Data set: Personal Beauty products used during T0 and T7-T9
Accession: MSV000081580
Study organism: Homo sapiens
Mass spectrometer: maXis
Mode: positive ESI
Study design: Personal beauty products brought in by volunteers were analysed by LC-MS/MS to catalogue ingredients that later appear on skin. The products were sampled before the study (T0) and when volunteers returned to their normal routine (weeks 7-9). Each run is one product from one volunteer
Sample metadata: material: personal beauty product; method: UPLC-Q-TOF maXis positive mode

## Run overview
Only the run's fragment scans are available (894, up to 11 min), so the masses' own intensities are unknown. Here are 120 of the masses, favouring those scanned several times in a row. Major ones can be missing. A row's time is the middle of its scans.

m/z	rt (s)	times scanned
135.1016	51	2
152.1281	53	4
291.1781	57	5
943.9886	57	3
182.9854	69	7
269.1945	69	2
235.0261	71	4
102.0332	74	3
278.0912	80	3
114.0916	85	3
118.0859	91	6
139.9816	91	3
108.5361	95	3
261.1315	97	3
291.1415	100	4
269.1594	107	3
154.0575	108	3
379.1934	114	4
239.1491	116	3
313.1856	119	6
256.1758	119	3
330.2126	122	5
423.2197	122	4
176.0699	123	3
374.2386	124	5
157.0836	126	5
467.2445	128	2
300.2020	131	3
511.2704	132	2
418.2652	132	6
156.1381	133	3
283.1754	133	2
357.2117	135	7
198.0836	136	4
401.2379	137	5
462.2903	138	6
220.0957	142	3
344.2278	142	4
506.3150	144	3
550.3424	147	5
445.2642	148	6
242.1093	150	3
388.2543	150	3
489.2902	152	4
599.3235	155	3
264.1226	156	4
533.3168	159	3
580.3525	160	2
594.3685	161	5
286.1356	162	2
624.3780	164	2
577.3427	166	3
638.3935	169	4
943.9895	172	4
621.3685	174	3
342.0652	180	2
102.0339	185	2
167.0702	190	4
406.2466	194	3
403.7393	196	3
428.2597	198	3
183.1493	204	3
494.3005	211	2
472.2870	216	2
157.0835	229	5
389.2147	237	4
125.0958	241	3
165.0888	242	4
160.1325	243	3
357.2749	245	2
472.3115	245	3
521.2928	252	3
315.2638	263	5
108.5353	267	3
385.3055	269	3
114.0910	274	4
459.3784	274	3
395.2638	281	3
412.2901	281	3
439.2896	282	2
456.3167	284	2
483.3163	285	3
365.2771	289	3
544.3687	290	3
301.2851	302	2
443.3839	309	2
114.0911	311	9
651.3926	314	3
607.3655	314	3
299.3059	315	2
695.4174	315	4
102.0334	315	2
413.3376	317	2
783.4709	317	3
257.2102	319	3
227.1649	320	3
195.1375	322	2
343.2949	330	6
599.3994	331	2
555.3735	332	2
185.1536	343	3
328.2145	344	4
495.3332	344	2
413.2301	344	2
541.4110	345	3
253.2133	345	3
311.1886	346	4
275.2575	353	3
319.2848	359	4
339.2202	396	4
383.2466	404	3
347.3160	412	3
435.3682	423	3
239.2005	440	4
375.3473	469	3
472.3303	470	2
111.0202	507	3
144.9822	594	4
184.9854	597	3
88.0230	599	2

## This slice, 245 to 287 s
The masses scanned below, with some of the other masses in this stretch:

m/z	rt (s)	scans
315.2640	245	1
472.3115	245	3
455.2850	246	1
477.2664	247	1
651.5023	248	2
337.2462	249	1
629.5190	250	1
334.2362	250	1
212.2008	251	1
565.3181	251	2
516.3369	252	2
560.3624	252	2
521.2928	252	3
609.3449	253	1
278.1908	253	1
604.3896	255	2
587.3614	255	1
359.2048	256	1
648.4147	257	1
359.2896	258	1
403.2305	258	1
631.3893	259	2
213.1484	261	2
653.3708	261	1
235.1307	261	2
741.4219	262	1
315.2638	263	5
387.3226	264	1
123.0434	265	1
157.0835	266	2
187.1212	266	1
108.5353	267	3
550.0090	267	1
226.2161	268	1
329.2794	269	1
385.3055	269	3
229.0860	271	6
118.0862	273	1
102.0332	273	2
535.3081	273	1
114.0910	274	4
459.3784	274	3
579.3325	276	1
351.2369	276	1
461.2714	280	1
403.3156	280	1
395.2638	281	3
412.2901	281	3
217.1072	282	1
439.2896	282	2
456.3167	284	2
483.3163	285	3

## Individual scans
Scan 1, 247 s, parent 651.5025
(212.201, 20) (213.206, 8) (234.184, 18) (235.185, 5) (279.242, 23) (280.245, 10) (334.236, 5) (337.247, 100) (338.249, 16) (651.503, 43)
Best ion formula, uncertain: C34H68N4NaO6+. Class: Carboxylic acids and derivatives.

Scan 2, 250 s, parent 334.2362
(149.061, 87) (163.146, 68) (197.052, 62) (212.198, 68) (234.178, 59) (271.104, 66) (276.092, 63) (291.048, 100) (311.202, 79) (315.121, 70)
Best ion formula, uncertain: C20H32NO3+. This scan alone may not settle the call. Some main peaks are unassigned, so the spectrum may be mixed.

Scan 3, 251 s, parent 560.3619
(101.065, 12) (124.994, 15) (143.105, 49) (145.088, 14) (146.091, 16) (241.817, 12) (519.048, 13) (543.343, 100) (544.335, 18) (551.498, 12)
Best ion formula, uncertain: C25H54NO12+. This spectrum alone may not be enough to confirm it.

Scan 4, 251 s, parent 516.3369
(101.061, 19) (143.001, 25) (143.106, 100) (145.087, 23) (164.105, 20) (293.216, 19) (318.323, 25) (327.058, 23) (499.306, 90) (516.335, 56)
Precursor loses NH3 to 499.306. Small ions: 101.061 C5H9O2+.

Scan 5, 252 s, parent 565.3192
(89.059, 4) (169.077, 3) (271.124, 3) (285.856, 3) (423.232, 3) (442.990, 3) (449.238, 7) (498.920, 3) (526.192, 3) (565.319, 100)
Small ions: 89.059 C4H9O2+.

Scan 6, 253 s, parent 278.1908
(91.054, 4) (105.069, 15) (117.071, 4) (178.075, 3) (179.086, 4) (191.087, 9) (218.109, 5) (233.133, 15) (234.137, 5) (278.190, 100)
The ion is C20H24N+. Class: Dibenzocycloheptenes.

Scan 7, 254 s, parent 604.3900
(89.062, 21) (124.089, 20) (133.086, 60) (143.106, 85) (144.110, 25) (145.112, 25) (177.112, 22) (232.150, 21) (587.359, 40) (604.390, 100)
Precursor loses NH3 to 587.359.

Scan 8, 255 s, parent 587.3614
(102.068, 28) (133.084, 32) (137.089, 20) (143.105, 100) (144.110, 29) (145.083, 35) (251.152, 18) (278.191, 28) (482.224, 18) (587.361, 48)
No annotation.

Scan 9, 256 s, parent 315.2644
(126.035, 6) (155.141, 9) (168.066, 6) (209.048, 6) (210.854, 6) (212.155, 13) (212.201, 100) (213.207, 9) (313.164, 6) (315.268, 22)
The ion is C17H35N2O3+. This scan alone may not settle the call.
Chance of each structure for C17H34N2O3 [M+H]+: 2-[3-(decanoylamino)propyl-dimethylazaniumyl]acetate, CCCCCCCCCC(=O)NCCC[N+](C)(C)CC(=O)[O-] (0.48) | something else (0.52)

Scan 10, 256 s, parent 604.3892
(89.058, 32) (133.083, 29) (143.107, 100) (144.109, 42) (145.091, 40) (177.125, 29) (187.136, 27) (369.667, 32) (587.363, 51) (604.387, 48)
Precursor loses NH3 to 587.363. Best ion formula, uncertain: C40H50N3O2+. This ion alone may not settle the call. Some main peaks are unassigned, so the spectrum may be mixed.

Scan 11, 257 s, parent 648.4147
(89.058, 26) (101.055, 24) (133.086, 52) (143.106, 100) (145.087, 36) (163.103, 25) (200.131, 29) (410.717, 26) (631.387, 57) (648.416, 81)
Precursor loses NH3 to 631.387. Small ions: 89.058 C4H9O2+.

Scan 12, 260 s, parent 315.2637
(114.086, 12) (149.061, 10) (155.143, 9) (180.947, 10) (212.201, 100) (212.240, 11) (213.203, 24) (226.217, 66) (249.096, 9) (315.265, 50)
The ion is C17H35N2O3+. This scan alone may not settle the call.
Chance of each structure for C17H34N2O3 [M+H]+: 2-[3-(decanoylamino)propyl-dimethylazaniumyl]acetate, CCCCCCCCCC(=O)NCCC[N+](C)(C)CC(=O)[O-] (0.43) | something else (0.57)

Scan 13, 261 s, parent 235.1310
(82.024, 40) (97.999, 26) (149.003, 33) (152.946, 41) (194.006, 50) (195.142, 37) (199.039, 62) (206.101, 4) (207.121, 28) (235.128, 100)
The ion is C12H20NaO3+. This ion alone may not settle the call. Some main peaks are unassigned, so the spectrum may be mixed.

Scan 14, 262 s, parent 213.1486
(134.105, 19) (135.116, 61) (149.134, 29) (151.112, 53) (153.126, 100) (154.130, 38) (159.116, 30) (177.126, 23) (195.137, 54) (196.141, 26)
The ion is C12H21O3+.
Chance of each structure for C12H20O3 [M+H]+: Dihydrojasmonic Acid, CCCCCC1C(=O)CCC1CC(=O)O (0.47) | 2-[(1R,5S)-2-oxo-5-pentylcyclopentyl]acetic acid, CCCCCC1CCC(=O)C1CC(=O)O (0.04) | something else (0.49)

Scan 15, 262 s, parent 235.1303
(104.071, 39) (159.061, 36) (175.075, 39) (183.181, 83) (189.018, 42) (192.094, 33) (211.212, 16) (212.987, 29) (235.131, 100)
The ion is C12H20NaO3+. This ion alone may not settle the call. Some main peaks are unassigned, so the spectrum may be mixed.

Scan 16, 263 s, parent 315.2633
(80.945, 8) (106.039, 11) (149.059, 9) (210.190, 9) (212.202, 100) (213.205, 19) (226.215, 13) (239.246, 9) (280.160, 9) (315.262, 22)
Best ion formula, uncertain: C17H35N2O3+. This scan alone may not settle the call.
Chance of each structure for C17H34N2O3 [M+H]+: 2-[3-(decanoylamino)propyl-dimethylazaniumyl]acetate, CCCCCCCCCC(=O)NCCC[N+](C)(C)CC(=O)[O-] (0.47) | something else (0.53)

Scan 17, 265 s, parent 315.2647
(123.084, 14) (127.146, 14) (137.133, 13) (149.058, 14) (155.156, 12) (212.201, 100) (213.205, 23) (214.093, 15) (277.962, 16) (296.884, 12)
Best ion formula, uncertain: C17H35N2O3+. This scan alone may not settle the call.

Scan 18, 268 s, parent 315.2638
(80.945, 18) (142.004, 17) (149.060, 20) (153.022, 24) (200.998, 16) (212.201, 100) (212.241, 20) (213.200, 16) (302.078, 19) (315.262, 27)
Candidate ion formulas, none certain: C17H35N2O3+ 0.12.

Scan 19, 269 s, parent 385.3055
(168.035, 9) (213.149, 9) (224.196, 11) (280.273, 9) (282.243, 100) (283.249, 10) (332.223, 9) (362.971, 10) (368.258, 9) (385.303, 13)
Candidate ion formulas, none certain: C21H41N2O4+ 0.10.

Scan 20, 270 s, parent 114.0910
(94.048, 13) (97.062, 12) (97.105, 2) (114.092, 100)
Best ion formula, uncertain: C6H12NO+.

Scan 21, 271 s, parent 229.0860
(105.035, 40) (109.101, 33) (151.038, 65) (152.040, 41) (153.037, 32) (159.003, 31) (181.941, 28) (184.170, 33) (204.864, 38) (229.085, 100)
Precursor loses C6H6 to 151.038. Likely formula C14H12O3 ([M+H]+, ion C14H13O3+). Some main peaks are unassigned, so the spectrum may be mixed.

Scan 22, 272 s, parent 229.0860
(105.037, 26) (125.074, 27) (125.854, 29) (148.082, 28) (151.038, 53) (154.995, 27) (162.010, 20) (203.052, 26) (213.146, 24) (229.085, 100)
Precursor loses C6H6 to 151.038. Best ion formula, uncertain: C14H13O3+.

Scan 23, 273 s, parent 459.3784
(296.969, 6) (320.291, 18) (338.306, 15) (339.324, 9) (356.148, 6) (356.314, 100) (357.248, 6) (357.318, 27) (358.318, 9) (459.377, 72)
Best ion formula, uncertain: C25H51N2O5+. This scan alone may not settle the call.

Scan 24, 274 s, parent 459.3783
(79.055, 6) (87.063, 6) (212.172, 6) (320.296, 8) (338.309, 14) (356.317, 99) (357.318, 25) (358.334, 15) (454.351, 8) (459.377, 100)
Best ion formula, uncertain: C25H51N2O5+. This scan alone may not settle the call.

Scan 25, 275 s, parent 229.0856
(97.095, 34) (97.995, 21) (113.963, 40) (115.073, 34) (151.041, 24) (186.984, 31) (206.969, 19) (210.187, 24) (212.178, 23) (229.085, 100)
Best ion formula, uncertain: C14H13O3+. This scan alone may not settle the call. Some main peaks are unassigned, so the spectrum may be mixed.

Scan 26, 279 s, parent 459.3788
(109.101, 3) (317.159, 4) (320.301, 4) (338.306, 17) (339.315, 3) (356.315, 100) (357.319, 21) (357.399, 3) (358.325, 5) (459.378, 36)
Best ion formula, uncertain: C25H51N2O5+. This scan alone may not settle the call.

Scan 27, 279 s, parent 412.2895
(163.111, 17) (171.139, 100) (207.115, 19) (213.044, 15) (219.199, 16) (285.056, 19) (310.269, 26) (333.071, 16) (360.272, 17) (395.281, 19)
Candidate ion formulas, none certain: C23H42NO3S+ 0.08.

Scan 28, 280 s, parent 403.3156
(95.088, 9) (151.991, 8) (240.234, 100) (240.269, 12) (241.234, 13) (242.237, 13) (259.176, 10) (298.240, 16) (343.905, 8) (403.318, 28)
Best ion formula, uncertain: C21H43N2O5+.

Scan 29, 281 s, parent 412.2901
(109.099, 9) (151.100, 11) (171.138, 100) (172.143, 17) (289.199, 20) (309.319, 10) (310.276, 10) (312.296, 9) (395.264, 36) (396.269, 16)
Precursor loses NH3 to 395.264.

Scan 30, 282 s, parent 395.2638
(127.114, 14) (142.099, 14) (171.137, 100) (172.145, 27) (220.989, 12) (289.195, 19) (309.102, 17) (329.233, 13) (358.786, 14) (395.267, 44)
Unknown.

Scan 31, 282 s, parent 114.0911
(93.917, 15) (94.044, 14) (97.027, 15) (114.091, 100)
Best ion formula, uncertain: C6H12NO+.

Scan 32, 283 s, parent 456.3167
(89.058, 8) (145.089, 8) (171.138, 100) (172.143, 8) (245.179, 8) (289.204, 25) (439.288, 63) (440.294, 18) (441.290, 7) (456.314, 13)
Precursor loses NH3 to 439.288. Best ion formula, uncertain: C21H46NO9+. This spectrum alone may not be enough to confirm it.

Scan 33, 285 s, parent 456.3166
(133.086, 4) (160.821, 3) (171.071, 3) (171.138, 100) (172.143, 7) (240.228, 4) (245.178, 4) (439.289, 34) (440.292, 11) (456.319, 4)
Precursor loses NH3 to 439.289. Candidate ion formulas, none certain: C25H43N3NaO3+ 0.15.

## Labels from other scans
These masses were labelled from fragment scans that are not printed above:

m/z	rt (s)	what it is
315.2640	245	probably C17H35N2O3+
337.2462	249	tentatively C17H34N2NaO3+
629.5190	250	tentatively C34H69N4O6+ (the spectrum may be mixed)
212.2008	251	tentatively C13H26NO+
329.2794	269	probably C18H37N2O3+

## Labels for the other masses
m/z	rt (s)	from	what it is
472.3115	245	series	probably a PEG-type polymer or detergent, one of a series with steps of C2H4O
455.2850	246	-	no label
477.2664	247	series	probably a PEG-type polymer or detergent, one of a series with steps of C2H4O
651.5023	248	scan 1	tentatively C34H68N4NaO6+
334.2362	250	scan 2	tentatively C20H32NO3+ (the spectrum may be mixed)
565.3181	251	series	probably a PEG-type polymer or detergent, one of a series with steps of C2H4O
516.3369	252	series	probably a PEG-type polymer or detergent, one of a series with steps of C2H4O
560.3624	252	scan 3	tentatively C25H54NO12+, in a PEG-type series, so probably a contaminant
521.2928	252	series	probably a PEG-type polymer or detergent, one of a series with steps of C2H4O
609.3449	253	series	probably a PEG-type polymer or detergent, one of a series with steps of C2H4O
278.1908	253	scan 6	C20H24N+
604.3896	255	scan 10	tentatively C40H50N3O2+ (the spectrum may be mixed)
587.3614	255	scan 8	no label
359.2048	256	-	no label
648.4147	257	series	probably a PEG-type polymer or detergent, one of a series with steps of C2H4O
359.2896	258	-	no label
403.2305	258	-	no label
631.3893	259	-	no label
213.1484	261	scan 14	C12H21O3+
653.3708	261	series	probably a PEG-type polymer or detergent, one of a series with steps of C2H4O
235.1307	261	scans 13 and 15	probably C12H20NaO3+ (the spectrum may be mixed)
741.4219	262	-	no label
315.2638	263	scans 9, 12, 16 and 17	probably C17H35N2O3+
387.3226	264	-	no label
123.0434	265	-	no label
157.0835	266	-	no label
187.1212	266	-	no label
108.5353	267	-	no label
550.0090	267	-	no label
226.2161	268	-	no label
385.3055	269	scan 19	no label
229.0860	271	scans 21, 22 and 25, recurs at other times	probably C14H12O3 [M+H]+ (the spectrum may be mixed) (perhaps background, or a peak's tail)
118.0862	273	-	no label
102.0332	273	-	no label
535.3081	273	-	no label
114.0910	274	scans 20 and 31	tentatively C6H12NO+
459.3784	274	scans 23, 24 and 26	tentatively C25H51N2O5+
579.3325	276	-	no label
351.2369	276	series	probably a PEG-type polymer or detergent, one of a series with steps of C2H4O
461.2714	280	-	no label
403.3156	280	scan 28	tentatively C21H43N2O5+
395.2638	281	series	probably a PEG-type polymer or detergent, one of a series with steps of C2H4O
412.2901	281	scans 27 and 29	no label
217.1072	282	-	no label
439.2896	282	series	probably a PEG-type polymer or detergent, one of a series with steps of C2H4O
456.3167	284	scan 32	tentatively C21H46NO9+
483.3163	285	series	probably a PEG-type polymer or detergent, one of a series with steps of C2H4O